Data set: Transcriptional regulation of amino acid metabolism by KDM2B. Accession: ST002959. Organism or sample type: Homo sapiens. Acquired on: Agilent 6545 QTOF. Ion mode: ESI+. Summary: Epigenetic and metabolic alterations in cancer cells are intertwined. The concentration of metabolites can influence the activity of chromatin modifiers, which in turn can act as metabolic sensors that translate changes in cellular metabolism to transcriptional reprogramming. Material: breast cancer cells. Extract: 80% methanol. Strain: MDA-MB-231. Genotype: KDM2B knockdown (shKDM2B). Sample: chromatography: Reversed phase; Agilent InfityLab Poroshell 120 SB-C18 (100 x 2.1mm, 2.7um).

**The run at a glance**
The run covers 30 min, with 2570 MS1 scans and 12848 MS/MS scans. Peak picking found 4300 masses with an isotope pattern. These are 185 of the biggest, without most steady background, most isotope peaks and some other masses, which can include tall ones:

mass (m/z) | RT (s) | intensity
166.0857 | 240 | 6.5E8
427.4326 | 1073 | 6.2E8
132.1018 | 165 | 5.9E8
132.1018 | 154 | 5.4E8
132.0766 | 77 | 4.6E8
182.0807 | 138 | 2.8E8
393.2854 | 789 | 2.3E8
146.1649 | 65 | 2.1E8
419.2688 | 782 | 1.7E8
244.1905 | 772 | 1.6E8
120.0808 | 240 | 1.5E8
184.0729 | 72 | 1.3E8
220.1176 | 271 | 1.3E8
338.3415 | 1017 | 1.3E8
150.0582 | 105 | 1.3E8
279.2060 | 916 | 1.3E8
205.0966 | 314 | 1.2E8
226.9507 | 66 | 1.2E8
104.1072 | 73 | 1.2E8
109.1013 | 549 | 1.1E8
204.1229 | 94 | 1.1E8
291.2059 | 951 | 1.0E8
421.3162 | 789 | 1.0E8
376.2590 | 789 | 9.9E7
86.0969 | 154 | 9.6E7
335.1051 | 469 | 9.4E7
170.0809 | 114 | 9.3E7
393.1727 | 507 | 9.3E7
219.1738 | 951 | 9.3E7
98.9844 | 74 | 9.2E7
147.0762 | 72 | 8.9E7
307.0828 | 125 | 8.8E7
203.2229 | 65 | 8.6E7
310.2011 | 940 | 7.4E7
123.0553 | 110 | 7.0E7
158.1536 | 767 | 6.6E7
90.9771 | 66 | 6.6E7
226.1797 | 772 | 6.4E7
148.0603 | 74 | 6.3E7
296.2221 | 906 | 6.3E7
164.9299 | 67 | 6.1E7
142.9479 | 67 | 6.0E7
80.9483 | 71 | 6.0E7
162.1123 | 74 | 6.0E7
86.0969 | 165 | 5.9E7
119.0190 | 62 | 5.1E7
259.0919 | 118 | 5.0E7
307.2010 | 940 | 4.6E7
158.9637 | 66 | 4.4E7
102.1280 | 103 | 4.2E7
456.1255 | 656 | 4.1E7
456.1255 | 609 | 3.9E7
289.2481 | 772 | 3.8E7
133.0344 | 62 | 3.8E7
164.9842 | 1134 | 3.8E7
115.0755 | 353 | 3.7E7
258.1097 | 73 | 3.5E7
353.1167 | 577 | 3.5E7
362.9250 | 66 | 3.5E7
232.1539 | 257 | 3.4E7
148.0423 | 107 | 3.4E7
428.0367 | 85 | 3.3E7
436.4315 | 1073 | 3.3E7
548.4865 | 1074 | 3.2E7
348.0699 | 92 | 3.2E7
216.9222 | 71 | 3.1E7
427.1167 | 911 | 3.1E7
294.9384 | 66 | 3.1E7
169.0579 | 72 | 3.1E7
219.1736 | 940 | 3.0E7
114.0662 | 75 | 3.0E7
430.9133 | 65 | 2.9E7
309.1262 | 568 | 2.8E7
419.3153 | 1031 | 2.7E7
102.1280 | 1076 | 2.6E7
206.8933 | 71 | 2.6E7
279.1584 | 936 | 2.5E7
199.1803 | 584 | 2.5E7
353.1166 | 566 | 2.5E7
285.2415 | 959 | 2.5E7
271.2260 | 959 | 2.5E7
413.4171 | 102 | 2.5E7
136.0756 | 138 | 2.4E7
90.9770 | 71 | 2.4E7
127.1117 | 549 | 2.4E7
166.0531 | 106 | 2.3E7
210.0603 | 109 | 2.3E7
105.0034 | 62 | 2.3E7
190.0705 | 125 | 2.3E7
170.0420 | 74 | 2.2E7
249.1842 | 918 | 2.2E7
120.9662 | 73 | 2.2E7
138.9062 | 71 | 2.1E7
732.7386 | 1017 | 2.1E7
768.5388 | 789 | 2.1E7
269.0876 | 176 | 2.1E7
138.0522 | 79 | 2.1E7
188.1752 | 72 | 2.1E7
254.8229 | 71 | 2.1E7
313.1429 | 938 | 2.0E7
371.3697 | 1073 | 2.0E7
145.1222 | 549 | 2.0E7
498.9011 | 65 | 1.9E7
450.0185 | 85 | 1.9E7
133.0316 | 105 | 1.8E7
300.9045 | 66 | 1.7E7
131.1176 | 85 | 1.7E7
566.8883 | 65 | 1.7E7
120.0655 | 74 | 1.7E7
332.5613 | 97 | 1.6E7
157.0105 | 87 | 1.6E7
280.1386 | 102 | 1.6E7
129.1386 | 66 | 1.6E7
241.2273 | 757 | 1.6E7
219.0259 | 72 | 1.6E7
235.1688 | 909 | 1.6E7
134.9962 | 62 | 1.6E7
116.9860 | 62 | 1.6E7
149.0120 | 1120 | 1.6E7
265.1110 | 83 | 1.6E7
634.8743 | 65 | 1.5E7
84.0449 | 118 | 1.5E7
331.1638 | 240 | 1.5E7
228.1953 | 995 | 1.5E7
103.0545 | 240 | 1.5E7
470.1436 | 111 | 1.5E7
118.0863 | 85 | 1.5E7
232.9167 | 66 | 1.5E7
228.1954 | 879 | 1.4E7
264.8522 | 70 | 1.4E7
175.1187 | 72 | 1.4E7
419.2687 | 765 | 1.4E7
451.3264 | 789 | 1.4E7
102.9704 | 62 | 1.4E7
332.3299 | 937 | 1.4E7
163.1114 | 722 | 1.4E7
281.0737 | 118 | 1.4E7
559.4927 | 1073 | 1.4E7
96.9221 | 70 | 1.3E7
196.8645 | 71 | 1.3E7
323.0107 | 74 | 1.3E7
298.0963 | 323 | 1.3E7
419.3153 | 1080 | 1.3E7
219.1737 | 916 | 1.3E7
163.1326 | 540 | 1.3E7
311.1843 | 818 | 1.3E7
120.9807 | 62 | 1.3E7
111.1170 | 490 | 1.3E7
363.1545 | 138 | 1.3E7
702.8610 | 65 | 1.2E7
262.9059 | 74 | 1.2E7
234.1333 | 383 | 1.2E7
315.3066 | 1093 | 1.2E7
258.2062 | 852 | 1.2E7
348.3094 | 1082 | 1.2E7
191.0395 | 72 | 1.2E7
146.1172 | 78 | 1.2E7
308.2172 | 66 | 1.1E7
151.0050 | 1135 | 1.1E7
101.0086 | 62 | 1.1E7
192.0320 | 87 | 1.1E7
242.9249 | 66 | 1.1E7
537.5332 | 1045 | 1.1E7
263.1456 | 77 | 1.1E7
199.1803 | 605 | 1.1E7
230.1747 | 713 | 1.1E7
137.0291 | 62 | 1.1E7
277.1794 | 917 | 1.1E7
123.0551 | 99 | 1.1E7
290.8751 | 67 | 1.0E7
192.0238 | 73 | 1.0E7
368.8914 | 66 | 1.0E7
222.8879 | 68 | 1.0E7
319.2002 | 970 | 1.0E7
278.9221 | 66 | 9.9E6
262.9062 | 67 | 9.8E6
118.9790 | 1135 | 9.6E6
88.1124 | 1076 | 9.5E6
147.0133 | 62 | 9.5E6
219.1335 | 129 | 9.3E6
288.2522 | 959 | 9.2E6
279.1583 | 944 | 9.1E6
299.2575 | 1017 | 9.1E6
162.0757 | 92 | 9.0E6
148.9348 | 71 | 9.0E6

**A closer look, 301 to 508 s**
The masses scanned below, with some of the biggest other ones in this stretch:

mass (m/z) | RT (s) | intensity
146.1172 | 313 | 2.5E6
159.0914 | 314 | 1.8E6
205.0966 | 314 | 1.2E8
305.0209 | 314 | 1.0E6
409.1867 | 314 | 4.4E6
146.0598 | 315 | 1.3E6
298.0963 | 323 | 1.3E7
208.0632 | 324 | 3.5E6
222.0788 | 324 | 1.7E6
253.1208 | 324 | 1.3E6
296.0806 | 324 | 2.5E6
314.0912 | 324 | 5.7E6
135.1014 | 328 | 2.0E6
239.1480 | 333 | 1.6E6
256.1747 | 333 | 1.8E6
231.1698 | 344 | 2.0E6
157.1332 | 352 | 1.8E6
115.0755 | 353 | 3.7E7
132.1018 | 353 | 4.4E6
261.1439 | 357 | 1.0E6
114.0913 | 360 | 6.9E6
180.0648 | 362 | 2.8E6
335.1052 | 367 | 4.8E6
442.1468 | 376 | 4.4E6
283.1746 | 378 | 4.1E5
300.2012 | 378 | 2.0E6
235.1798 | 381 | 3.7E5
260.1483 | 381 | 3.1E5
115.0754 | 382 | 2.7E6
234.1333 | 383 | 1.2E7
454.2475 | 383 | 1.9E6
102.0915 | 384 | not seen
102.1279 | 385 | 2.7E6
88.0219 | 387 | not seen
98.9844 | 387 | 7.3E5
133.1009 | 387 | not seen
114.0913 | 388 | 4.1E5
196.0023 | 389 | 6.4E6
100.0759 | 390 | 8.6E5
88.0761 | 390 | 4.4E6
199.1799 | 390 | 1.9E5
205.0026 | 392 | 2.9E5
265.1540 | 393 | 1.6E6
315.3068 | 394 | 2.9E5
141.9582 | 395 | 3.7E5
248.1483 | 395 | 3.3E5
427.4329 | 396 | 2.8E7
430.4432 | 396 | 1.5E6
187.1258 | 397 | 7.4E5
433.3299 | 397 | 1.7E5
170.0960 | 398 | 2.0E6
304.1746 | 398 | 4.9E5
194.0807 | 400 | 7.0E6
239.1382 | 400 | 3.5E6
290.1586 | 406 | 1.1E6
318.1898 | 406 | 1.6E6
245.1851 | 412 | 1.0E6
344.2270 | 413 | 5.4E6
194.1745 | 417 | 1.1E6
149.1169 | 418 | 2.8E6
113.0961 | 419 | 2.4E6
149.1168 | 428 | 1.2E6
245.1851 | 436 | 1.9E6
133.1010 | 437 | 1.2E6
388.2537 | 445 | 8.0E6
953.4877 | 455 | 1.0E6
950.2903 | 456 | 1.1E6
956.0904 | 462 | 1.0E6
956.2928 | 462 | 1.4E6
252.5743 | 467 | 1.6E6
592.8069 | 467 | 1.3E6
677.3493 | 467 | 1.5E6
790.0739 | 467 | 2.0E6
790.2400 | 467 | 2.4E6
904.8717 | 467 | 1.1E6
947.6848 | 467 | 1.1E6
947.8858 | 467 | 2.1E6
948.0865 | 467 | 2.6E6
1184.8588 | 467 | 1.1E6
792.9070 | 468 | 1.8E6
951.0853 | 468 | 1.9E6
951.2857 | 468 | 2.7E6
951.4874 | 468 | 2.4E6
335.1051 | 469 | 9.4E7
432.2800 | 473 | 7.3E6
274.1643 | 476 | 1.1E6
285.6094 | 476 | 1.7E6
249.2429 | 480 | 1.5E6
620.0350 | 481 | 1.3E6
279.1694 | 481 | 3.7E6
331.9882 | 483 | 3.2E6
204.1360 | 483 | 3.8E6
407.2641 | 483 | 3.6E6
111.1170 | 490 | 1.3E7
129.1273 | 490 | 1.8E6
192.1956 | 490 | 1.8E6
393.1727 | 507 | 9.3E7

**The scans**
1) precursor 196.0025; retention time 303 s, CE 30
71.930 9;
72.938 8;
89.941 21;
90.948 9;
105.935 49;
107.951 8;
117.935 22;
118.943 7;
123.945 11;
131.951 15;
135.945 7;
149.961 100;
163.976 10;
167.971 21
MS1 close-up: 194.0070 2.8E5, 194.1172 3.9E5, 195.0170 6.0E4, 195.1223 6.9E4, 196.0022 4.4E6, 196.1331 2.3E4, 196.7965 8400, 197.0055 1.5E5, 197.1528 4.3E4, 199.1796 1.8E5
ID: Likely inorganic or metal-containing ion. Estimated probability 0.80.

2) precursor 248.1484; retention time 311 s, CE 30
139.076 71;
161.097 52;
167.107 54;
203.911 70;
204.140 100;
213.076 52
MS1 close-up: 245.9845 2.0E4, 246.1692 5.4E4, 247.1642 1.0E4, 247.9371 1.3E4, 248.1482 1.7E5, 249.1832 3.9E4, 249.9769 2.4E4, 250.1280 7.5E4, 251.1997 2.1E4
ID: Best ion formula, uncertain: C11H22NO5+.

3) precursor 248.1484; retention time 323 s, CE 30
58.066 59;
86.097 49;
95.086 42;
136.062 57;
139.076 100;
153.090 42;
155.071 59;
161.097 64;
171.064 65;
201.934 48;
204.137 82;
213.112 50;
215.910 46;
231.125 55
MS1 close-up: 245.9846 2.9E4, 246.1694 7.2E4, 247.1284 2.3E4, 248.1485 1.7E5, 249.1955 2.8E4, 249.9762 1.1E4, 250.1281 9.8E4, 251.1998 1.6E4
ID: Best ion formula, uncertain: C11H22NO5+.

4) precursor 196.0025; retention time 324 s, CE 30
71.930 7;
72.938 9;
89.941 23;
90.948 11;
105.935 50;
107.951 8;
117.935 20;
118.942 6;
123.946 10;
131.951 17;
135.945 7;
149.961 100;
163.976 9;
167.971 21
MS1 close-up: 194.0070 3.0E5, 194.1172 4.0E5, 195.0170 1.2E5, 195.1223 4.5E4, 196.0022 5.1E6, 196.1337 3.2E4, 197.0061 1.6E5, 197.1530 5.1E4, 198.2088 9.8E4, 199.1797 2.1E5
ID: Likely inorganic or metal-containing ion. Estimated probability 0.80.

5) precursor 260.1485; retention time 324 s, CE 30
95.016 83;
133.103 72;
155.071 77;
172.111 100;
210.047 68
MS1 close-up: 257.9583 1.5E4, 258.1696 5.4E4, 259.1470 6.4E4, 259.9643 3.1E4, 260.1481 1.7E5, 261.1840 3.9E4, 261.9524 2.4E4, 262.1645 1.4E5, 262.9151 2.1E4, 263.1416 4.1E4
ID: Best ion formula, uncertain: C12H22NO5+.

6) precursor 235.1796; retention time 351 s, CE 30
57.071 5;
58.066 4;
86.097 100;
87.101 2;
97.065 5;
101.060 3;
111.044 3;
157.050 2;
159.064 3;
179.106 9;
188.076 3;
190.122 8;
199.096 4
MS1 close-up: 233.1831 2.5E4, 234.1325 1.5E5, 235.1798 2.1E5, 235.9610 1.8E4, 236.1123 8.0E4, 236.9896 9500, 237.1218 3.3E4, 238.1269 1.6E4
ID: Ion C14H23N2O+, likely [M+H]+ of C14H22N2O; structure open. Estimated probability 0.98.
Peaks:
- m/z 57.071 C4H9+
- m/z 86.097 C5H12N+
- m/z 97.065 C6H9O+

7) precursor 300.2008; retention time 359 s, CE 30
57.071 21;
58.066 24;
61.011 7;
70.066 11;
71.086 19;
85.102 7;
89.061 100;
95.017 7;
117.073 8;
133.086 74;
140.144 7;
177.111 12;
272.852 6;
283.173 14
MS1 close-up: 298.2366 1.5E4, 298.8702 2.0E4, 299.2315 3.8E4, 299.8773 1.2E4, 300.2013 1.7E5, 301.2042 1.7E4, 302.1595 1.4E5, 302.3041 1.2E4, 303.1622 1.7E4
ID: Ion formula C12H30NO7+; adduct and structure open. Estimated probability 1.00.
Peaks:
- m/z 57.071 C4H9+
- m/z 71.086 C5H11+
- m/z 85.102 C6H13+
- m/z 89.061 C4H9O2+
- m/z 133.086 C6H13O3+

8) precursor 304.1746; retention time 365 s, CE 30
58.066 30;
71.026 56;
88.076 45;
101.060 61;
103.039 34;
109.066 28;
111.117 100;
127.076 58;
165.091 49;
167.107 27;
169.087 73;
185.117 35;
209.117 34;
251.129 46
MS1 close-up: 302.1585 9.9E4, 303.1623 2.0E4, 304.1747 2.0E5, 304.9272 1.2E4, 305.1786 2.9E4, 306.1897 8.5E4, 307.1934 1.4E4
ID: Ion formula C14H26NO6+; adduct and structure open. Estimated probability 0.95.
Peaks:
- m/z 101.060 C5H9O2+
- m/z 103.039 C4H7O3+
- m/z 109.066 C7H9O+
- m/z 111.117 C8H15+
- m/z 127.076 C7H11O2+
- m/z 165.091 C10H13O2+
- m/z 167.107 C10H15O2+
- m/z 169.087 C9H13O3+
- m/z 209.117 C12H17O3+
- m/z 251.129 C14H19O4+ (loss of 2 H2O + NH3)

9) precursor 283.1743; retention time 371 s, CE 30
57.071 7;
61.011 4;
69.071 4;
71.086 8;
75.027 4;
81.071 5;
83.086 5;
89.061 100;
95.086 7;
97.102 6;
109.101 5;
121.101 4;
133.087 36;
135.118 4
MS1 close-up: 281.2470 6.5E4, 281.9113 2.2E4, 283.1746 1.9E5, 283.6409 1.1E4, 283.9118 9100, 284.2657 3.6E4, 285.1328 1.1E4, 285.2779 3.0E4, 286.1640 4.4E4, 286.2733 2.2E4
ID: [M+H]+ of C12H26O7, probably Hexaethylene glycol, OCCOCCOCCOCCOCCOCCO. Estimated probability 0.89.
Peaks:
- m/z 57.071 C4H9+
- m/z 69.071 C5H9+
- m/z 71.086 C5H11+
- m/z 81.071 C6H9+
- m/z 83.086 C6H11+
- m/z 89.061 C4H9O2+ from *CCOCCO
- m/z 95.086 C7H11+
- m/z 97.102 C7H13+
- m/z 109.101 C8H13+
- m/z 121.101 C9H13+
- m/z 133.087 C6H13O3+ from *CCOCCOCCO
- m/z 135.118 C10H15+
Chance of each structure for C12H26O7 [M+H]+:
- Hexaethylene glycol, OCCOCCOCCOCCOCCOCCO: 89%
- not listed: 11%

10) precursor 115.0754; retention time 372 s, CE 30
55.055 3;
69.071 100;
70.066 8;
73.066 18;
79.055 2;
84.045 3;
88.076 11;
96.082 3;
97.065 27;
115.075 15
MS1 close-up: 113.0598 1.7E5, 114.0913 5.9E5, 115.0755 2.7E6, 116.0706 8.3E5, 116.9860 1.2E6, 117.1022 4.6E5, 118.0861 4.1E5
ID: Ion C6H11O2+, likely [M+H]+ of C6H10O2; structure open. Estimated probability 0.96.
Peaks:
- m/z 69.071 C5H9+ (loss of CH2O2)
- m/z 73.066 C4H9O+ (loss of C2H2O)
- m/z 97.065 C6H9O+ (loss of H2O)
- m/z 115.075 C6H11O2+ precursor

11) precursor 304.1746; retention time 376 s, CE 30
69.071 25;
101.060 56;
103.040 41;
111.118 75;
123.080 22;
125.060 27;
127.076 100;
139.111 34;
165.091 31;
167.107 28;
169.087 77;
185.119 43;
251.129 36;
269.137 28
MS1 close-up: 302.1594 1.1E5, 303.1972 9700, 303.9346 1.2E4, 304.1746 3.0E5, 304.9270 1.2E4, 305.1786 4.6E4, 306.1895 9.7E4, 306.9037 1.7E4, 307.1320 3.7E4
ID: Ion C14H26NO6+, likely [M+NH4]+ of C14H22O6; structure open. Estimated probability 0.95.
Peaks:
- m/z 69.071 C5H9+
- m/z 101.060 C5H9O2+
- m/z 103.040 C4H7O3+
- m/z 111.118 C8H15+
- m/z 123.080 C8H11O+
- m/z 125.060 C7H9O2+
- m/z 127.076 C7H11O2+
- m/z 139.111 C9H15O+
- m/z 165.091 C10H13O2+
- m/z 167.107 C10H15O2+
- m/z 169.087 C9H13O3+
- m/z 251.129 C14H19O4+ (loss of 2 H2O + NH3)

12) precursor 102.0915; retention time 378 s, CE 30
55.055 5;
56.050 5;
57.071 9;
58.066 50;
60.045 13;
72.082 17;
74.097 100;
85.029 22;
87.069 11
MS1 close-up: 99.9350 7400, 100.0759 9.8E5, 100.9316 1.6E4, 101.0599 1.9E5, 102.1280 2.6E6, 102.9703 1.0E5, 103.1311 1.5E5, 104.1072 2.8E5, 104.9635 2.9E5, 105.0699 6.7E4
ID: Ion formula C5H12NO+; adduct and structure open. Estimated probability 0.93.
Peaks:
- m/z 55.055 C4H7+ (loss of CH5NO)
- m/z 56.050 C3H6N+ (loss of C2H6O)
- m/z 58.066 C3H8N+ (loss of C2H4O)
- m/z 60.045 C2H6NO+ (loss of C3H6)
- m/z 72.082 C4H10N+ (loss of CH2O)
- m/z 74.097 C4H12N+ (loss of CO)

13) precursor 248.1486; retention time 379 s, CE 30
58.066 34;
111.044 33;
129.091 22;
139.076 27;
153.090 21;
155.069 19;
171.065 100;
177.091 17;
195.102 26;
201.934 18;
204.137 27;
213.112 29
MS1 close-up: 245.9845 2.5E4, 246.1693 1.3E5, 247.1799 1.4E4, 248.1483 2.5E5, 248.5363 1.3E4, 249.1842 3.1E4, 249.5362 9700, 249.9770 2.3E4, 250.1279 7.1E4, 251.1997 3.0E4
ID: Ion formula C11H22NO5+; adduct and structure open. This ion alone may not settle the call. Estimated probability 0.97.
Peaks:
- m/z 58.066 C3H8N+
- m/z 111.044 C6H7O2+
- m/z 129.091 C7H13O2+
- m/z 139.076 C8H11O2+
- m/z 171.065 C8H11O4+
- m/z 177.091 C11H13O2+
- m/z 195.102 C11H15O3+ (loss of 2 H2O + NH3)

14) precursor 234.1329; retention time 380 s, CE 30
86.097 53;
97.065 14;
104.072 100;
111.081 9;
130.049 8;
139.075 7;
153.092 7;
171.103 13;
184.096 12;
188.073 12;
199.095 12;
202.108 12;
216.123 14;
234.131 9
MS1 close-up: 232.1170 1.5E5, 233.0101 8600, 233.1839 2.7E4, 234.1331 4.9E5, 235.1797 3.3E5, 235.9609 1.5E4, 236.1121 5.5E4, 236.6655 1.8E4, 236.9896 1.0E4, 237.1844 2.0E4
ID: Ion C10H20NO5+, likely [M+H]+ of C10H19NO5; structure open. Estimated probability 0.99.
Peaks:
- m/z 86.097 C5H12N+
- m/z 97.065 C6H9O+
- m/z 104.072 C4H10NO2+
- m/z 111.081 C7H11O+
- m/z 139.075 C8H11O2+
- m/z 153.092 C9H13O2+
- m/z 171.103 C9H15O3+ (loss of CH5NO2)
- m/z 202.108 C9H16NO4+ (loss of CH4O)
- m/z 216.123 C10H18NO4+ (loss of H2O)
Chance of each structure for C10H19NO5 [M+H]+:
- Methyl pantothenate, COC(=O)CCNC(=O)C(O)C(C)(C)CO: 49%
- 4-aminobutanoyl (2R)-2,4-dihydroxy-3,3-dimethylbutanoate, CC(C)(CO)C(O)C(=O)OC(=O)CCCN: 6%
- not listed: 45%

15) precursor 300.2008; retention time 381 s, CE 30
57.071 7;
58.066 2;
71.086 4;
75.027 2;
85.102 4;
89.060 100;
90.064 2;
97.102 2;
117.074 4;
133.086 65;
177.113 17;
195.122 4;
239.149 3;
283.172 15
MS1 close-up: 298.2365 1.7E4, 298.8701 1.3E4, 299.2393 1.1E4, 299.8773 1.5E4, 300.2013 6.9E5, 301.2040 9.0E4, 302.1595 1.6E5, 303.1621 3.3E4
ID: Appears at about the same time as scan 9, and the two masses fit one molecule, C12H26O7, as [M+H]+ there and [M+NH4]+ here. C12H26O7, seen as [M+NH4]+; assigned to Hexaethylene glycol, OCCOCCOCCOCCOCCOCCO. Estimated probability 0.92.
Peaks:
- m/z 57.071 C4H9+
- m/z 71.086 C5H11+
- m/z 85.102 C6H13+
- m/z 89.060 C4H9O2+ from *CCOCCO
- m/z 133.086 C6H13O3+ from *CCOCCOCCO
Chance of each structure for C12H26O7 [M+NH4]+:
- Hexaethylene glycol, OCCOCCOCCOCCOCCOCCO: 92%
- not listed: 8%

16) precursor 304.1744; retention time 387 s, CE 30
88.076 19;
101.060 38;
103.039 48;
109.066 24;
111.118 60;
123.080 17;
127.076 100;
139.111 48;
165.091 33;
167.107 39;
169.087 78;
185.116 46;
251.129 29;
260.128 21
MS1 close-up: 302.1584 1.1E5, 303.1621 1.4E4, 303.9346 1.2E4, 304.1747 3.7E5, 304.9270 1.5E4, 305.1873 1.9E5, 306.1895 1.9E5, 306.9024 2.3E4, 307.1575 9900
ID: Ion C14H26NO6+, likely [M+NH4]+ of C14H22O6; structure open. Estimated probability 0.96.
Peaks:
- m/z 101.060 C5H9O2+
- m/z 103.039 C4H7O3+
- m/z 109.066 C7H9O+
- m/z 111.118 C8H15+
- m/z 123.080 C8H11O+
- m/z 127.076 C7H11O2+
- m/z 165.091 C10H13O2+
- m/z 167.107 C10H15O2+
- m/z 169.087 C9H13O3+
- m/z 251.129 C14H19O4+ (loss of 2 H2O + NH3)

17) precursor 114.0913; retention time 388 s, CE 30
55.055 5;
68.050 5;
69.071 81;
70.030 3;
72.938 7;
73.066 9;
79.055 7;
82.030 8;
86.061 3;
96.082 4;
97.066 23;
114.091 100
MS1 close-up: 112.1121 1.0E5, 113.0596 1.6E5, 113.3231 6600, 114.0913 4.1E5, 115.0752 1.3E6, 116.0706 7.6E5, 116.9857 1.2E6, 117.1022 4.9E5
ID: Ion formula C6H12NO+; adduct and structure open. Estimated probability 1.00.
Peaks:
- m/z 55.055 C4H7+ (loss of C2H5NO)
- m/z 68.050 C4H6N+ (loss of C2H6O)
- m/z 69.071 C5H9+ (loss of CH3NO)
- m/z 70.030 C3H4NO+ (loss of C3H8)
- m/z 73.066 C4H9O+ (loss of C2H3N)
- m/z 79.055 C6H7+ (loss of H2O + NH3)
- m/z 86.061 C4H8NO+ (loss of C2H4)
- m/z 96.082 C6H10N+ (loss of H2O)
- m/z 97.066 C6H9O+ (loss of NH3)
- m/z 114.091 C6H12NO+ precursor

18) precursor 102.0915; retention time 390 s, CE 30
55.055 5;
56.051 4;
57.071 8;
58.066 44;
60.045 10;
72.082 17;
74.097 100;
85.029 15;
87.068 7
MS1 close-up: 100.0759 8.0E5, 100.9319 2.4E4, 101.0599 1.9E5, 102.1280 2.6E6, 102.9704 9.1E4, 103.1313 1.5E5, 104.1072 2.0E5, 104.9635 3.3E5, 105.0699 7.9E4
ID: Ion formula C5H12NO+; adduct and structure open. Estimated probability 0.93.
Peaks:
- m/z 55.055 C4H7+ (loss of CH5NO)
- m/z 57.071 C4H9+ (loss of CH3NO)
- m/z 58.066 C3H8N+ (loss of C2H4O)
- m/z 60.045 C2H6NO+ (loss of C3H6)
- m/z 72.082 C4H10N+ (loss of CH2O)
- m/z 74.097 C4H12N+ (loss of CO)

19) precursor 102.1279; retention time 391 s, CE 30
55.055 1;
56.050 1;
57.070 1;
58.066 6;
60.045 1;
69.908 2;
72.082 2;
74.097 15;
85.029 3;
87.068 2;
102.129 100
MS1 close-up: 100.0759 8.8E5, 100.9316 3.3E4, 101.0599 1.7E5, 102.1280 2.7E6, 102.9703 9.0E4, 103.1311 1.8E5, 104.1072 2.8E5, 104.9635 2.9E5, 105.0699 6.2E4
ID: Ion C6H16N+, likely [M+H]+ of C6H15N; structure open. Estimated probability 0.96. Likely class: Organonitrogen compounds.
Peaks:
- m/z 55.055 C4H7+
- m/z 57.070 C4H9+ (loss of C2H7N)
- m/z 58.066 C3H8N+ (loss of C3H8)
- m/z 72.082 C4H10N+ (loss of C2H6)
- m/z 74.097 C4H12N+ (loss of C2H4)
- m/z 102.129 C6H16N+ precursor
Chance of each structure for C6H15N [M+H]+:
- Triethylamine, CCN(CC)CC: 51%
- hexylamine, CCCCCCN: 5%
- not listed: 44%

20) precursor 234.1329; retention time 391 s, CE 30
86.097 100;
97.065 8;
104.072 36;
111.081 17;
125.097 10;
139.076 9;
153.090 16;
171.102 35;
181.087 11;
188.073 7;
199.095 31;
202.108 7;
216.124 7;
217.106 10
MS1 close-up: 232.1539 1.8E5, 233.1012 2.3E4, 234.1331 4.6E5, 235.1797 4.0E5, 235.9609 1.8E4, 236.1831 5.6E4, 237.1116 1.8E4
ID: Ion formula C10H20NO5+; adduct and structure open. Estimated probability 1.00.
Peaks:
- m/z 97.065 C6H9O+
- m/z 111.081 C7H11O+
- m/z 125.097 C8H13O+
- m/z 139.076 C8H11O2+
- m/z 171.102 C9H15O3+ (loss of CH5NO2)
- m/z 181.087 C10H13O3+ (loss of 2 H2O + NH3)
- m/z 202.108 C9H16NO4+ (loss of CH4O)
- m/z 216.124 C10H18NO4+ (loss of H2O)

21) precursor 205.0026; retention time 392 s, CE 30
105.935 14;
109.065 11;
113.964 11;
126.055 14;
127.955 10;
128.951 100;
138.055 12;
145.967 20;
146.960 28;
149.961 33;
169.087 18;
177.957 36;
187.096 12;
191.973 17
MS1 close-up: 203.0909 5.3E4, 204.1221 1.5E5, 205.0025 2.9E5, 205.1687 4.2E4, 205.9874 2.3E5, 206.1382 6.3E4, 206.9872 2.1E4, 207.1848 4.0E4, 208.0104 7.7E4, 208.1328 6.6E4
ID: Reads as iron adduct ion (FeC5H11NO4+). Estimated probability 0.96.

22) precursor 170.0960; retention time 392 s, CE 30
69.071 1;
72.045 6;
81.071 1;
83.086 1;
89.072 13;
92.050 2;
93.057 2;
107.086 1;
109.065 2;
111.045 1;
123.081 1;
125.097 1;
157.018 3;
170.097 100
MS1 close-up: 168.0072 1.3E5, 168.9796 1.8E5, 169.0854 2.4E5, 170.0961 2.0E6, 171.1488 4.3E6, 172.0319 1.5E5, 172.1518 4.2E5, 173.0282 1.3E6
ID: Ion formula C12H12N+; adduct and structure open.

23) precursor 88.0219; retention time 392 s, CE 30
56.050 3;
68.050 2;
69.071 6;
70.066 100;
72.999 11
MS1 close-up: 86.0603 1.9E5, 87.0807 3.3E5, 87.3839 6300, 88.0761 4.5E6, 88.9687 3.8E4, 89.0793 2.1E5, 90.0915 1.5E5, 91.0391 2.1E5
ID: No annotation.

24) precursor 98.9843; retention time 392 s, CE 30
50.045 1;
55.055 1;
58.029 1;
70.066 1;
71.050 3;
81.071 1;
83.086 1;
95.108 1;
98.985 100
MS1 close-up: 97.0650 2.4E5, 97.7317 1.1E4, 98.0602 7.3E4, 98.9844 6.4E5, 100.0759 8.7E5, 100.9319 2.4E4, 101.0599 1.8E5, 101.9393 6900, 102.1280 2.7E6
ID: Not annotated.

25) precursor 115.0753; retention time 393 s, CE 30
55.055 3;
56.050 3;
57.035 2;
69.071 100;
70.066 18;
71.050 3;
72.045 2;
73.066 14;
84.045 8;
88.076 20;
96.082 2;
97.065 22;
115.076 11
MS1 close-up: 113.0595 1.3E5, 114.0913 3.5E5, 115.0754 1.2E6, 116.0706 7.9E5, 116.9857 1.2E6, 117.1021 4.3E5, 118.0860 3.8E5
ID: Neutral losses: H2O to 97.065, C2H2O to 73.066, CH2O2 to 69.071. Fragments with one fitting formula: 97.065 C6H9O+, 84.045 C4H6NO+, 70.066 C4H8N+, 69.071 C5H9+. Commonly read as 70.066 (proline immonium), though other structures fit.

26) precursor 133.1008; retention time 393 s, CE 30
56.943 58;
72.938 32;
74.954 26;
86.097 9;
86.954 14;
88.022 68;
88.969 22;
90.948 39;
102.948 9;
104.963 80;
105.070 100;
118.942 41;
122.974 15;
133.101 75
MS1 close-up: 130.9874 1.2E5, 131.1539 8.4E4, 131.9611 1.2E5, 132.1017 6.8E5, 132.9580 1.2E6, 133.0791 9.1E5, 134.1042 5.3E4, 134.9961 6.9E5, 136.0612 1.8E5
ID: Ion formula C10H13+; adduct and structure open. Much of the strong signal is not assigned to this ion.

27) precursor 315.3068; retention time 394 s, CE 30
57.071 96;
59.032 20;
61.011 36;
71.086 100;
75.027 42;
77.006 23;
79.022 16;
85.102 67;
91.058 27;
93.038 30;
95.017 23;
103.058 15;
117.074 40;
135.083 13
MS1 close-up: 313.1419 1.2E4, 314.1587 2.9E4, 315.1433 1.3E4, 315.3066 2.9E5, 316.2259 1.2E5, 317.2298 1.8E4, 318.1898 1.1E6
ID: Fragments with one fitting formula: 85.102 C6H13+, 71.086 C5H11+.

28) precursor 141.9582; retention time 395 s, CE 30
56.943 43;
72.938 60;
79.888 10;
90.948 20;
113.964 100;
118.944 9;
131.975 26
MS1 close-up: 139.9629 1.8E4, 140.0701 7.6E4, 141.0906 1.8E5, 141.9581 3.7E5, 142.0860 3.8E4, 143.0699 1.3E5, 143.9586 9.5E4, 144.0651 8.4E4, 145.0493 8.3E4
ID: Likely inorganic or metal-containing ion. Estimated probability 0.80.

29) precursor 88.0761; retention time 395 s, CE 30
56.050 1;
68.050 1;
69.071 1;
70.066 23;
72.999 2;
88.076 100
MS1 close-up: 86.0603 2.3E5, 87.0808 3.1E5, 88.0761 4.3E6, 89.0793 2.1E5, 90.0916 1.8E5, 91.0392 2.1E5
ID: Ion formula C4H10NO+; adduct and structure open. Estimated probability 0.92.
Peaks:
- m/z 70.066 C4H8N+ (loss of H2O)
- m/z 88.076 C4H10NO+ precursor
Chance of each structure:
- Diethanolamine, OCCNCCO as [M+H-H2O]+: 28%
- 1,2-dimethylaziridin-2-ol, CN1CC1(C)O as [M+H]+: 5%
- 2-(1-Aziridinyl)ethanol, OCCN1CC1 as [M+H]+: 4%
- not listed: 63%

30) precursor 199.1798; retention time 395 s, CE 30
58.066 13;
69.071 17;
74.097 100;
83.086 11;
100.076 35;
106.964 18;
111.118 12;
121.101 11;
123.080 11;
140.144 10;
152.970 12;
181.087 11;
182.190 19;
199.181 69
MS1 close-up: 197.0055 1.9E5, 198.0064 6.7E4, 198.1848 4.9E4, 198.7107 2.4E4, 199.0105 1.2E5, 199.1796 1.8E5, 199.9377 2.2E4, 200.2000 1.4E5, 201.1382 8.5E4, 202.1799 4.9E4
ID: Best ion formula, uncertain: C11H23N2O+. Estimated probability 0.57.
Peaks:
- m/z 58.066 C3H8N+
- m/z 69.071 C5H9+
- m/z 74.097 C4H12N+
- m/z 83.086 C6H11+
- m/z 100.076 C5H10NO+ (loss of C6H13N)
- m/z 111.118 C8H15+ (loss of C3H8N2O)
- m/z 121.101 C9H13+
- m/z 140.144 C9H18N+ (loss of C2H5NO)
- m/z 199.181 C11H23N2O+ precursor

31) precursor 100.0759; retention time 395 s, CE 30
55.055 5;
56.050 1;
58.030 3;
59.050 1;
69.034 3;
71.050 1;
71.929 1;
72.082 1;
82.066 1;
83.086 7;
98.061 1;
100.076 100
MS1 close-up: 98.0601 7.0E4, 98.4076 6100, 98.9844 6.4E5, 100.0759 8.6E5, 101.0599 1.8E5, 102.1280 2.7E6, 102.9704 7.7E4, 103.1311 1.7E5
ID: Best ion formula, uncertain: C5H10NO+. Estimated probability 0.85.
Peaks:
- m/z 55.055 C4H7+ (loss of CH3NO)
- m/z 56.050 C3H6N+ (loss of C2H4O)
- m/z 58.030 C2H4NO+ (loss of C3H6)
- m/z 59.050 C3H7O+ (loss of C2H3N)
- m/z 69.034 C4H5O+ (loss of CH5N)
- m/z 71.050 C4H7O+ (loss of CH3N)
- m/z 72.082 C4H10N+ (loss of CO)
- m/z 82.066 C5H8N+ (loss of H2O)
- m/z 100.076 C5H10NO+ precursor

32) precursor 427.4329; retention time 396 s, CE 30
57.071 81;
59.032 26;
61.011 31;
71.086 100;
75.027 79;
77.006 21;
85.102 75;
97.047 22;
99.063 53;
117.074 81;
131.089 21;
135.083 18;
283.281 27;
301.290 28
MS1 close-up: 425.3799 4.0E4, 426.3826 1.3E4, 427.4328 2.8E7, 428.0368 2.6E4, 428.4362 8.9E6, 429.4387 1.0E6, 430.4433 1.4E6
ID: Fragments with one fitting formula: 85.102 C6H13+, 71.086 C5H11+.

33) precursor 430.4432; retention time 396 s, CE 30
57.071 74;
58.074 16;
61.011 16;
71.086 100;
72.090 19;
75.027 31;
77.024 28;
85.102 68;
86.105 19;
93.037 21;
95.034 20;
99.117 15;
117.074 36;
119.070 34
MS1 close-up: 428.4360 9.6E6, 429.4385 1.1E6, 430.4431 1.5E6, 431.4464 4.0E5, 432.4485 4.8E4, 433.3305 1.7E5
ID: Fragments with one fitting formula: 119.070 C5H11O3+, 99.117 C7H15+, 85.102 C6H13+, 77.024 C2H5O3+, 71.086 C5H11+, 57.071 C4H9+.

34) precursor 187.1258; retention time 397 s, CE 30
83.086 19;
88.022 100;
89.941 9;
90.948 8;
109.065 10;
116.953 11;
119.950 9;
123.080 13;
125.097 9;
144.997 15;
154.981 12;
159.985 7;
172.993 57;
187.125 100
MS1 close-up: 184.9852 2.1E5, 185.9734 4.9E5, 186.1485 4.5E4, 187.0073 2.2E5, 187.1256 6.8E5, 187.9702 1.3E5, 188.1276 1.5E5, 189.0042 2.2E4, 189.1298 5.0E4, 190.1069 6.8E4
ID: Fragments with one fitting formula: 83.086 C6H11+.

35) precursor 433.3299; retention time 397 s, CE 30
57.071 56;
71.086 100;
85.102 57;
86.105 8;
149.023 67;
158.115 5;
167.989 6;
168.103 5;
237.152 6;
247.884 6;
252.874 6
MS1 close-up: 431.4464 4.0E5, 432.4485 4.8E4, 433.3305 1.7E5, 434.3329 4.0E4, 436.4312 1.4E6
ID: Best ion formula, uncertain: C27H45O4+. The call may need more than this one scan. Estimated probability 0.82.
Peaks:
- m/z 57.071 C4H9+
- m/z 71.086 C5H11+
- m/z 85.102 C6H13+
- m/z 149.023 C8H5O3+

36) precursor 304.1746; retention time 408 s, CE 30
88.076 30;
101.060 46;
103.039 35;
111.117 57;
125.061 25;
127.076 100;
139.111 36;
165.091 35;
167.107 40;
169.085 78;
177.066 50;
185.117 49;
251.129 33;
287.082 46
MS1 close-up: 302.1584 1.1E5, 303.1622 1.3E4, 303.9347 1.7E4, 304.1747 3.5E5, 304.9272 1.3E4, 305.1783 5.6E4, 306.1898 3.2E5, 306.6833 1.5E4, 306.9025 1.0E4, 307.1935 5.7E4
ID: Ion formula C14H26NO6+; adduct and structure open. Estimated probability 0.99.
Peaks:
- m/z 101.060 C5H9O2+
- m/z 103.039 C4H7O3+
- m/z 111.117 C8H15+
- m/z 125.061 C7H9O2+
- m/z 127.076 C7H11O2+
- m/z 139.111 C9H15O+
- m/z 165.091 C10H13O2+
- m/z 167.107 C10H15O2+
- m/z 251.129 C14H19O4+ (loss of 2 H2O + NH3)

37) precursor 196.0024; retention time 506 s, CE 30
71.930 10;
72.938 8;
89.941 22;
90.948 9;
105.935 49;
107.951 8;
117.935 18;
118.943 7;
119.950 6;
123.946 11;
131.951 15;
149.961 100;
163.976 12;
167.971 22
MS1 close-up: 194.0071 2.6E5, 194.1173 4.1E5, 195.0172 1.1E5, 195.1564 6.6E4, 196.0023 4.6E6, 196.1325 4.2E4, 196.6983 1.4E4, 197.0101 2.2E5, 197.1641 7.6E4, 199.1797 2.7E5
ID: Likely inorganic or metal-containing ion. Estimated probability 0.80.

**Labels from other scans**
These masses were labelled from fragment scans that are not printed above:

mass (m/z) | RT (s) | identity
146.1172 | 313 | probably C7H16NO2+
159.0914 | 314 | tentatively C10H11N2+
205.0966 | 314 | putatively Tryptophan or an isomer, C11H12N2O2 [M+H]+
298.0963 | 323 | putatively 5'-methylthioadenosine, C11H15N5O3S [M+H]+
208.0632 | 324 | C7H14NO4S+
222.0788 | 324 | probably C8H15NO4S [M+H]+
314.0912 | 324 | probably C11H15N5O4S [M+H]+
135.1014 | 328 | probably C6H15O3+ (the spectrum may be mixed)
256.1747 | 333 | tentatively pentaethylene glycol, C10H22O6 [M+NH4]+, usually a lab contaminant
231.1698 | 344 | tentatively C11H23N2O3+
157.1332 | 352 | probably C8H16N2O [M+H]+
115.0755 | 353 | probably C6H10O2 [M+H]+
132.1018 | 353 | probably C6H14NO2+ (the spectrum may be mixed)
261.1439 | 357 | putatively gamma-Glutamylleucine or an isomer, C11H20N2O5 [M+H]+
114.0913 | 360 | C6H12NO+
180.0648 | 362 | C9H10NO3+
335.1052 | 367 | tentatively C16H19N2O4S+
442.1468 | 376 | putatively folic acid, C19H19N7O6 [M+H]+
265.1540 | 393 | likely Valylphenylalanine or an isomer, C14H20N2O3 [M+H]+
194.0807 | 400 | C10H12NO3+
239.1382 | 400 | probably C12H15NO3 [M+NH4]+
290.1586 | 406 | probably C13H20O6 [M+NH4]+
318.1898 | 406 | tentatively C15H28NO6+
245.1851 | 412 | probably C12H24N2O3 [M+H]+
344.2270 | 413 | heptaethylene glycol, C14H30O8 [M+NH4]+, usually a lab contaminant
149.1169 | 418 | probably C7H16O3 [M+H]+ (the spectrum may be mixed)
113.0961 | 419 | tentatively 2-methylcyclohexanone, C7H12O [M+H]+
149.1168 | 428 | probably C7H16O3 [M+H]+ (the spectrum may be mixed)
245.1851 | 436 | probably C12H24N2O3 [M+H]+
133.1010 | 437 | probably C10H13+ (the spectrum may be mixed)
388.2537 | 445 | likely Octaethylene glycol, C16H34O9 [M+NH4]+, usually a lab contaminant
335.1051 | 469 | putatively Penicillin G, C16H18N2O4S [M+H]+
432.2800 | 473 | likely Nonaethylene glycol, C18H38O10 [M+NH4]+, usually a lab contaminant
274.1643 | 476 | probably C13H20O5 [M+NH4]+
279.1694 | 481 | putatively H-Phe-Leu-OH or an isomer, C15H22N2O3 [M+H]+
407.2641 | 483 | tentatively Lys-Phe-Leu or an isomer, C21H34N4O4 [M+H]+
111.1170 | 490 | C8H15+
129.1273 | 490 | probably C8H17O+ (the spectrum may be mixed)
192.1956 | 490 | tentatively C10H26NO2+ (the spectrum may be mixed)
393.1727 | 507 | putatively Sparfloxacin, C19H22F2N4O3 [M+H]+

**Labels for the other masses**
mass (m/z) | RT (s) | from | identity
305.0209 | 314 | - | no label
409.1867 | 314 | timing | probably [2M+H]+ of the molecule that gives 205.0966 (putatively Tryptophan or an isomer)
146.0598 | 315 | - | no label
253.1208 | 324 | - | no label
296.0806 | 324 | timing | probably [M+H-H2O]+ of the molecule that gives 314.0912 (C11H15N5O4S)
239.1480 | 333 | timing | probably [M+H]+ of the molecule that gives 256.1747 (tentatively pentaethylene glycol), usually a lab contaminant
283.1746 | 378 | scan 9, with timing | probably [M+H]+ of the molecule that gives 300.2012 (Hexaethylene glycol), usually a lab contaminant
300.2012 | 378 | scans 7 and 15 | Hexaethylene glycol, C12H26O7 [M+NH4]+, usually a lab contaminant
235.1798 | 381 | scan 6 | probably C14H22N2O [M+H]+
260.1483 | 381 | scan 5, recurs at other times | tentatively C12H22NO5+ (perhaps background, or a peak's tail)
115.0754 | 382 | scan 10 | probably C6H10O2 [M+H]+
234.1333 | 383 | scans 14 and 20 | probably C10H19NO5 [M+H]+
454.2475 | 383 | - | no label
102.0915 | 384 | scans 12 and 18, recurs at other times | C5H12NO+ (not in the survey scan, so doubtful) (perhaps background, or a peak's tail)
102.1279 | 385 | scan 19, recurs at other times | probably C6H15N [M+H]+ (perhaps background, or a peak's tail)
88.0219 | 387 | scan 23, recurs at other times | no label (perhaps background, or a peak's tail)
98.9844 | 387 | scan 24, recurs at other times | no label (perhaps background, or a peak's tail)
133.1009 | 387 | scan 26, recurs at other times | probably C10H13+ (the spectrum may be mixed) (not in the survey scan, so doubtful) (perhaps background, or a peak's tail)
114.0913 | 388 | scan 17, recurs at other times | C6H12NO+ (perhaps background, or a peak's tail)
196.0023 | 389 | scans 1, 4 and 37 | probably an inorganic or metal-containing ion
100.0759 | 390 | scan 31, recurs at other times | tentatively C5H10NO+ (perhaps background, or a peak's tail)
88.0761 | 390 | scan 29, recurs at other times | C4H10NO+ (perhaps background, or a peak's tail)
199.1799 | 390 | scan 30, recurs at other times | tentatively C11H23N2O+ (perhaps background, or a peak's tail)
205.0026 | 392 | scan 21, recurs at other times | probably an iron adduct ion (perhaps background, or a peak's tail)
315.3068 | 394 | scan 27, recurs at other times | no label (perhaps background, or a peak's tail)
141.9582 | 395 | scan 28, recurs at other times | probably an inorganic or metal-containing ion (perhaps background, or a peak's tail)
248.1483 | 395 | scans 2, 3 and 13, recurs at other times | tentatively C11H22NO5+ (perhaps background, or a peak's tail)
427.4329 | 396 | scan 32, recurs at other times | no label (perhaps background, or a peak's tail)
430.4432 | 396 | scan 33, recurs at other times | no label (perhaps background, or a peak's tail)
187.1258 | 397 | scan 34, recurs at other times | no label (perhaps background, or a peak's tail)
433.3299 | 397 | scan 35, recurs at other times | tentatively C27H45O4+ (perhaps background, or a peak's tail)
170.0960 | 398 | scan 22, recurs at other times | probably C12H12N+ (perhaps background, or a peak's tail)
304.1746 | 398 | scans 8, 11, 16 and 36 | probably C14H22O6 [M+NH4]+
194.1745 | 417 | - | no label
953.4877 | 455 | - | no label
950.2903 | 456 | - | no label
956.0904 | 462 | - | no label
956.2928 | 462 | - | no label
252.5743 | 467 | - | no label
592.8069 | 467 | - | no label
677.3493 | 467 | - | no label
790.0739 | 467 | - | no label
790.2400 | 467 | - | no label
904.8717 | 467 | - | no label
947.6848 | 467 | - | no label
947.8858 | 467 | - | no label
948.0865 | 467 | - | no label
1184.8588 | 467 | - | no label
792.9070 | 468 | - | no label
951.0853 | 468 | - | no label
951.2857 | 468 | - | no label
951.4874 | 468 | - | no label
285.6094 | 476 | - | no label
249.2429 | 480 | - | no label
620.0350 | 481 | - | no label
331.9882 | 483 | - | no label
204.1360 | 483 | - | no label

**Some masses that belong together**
- At 314 s, 2 masses probably come from one molecule, putatively Tryptophan or an isomer (C11H12N2O2): 205.0966 [M+H]+ and 409.1867 [2M+H]+.
- At 324 s, 2 masses probably come from one molecule, C11H15N5O4S: 314.0912 [M+H]+ and 296.0806 [M+H-H2O]+.
- At 333 s, 2 masses probably come from one molecule, tentatively pentaethylene glycol (C10H22O6), usually a lab contaminant: 256.1747 [M+NH4]+ and 239.1480 [M+H]+.
- At 378 s, 2 masses probably come from one molecule, Hexaethylene glycol (C12H26O7), usually a lab contaminant: 300.2012 [M+NH4]+ and 283.1746 [M+H]+.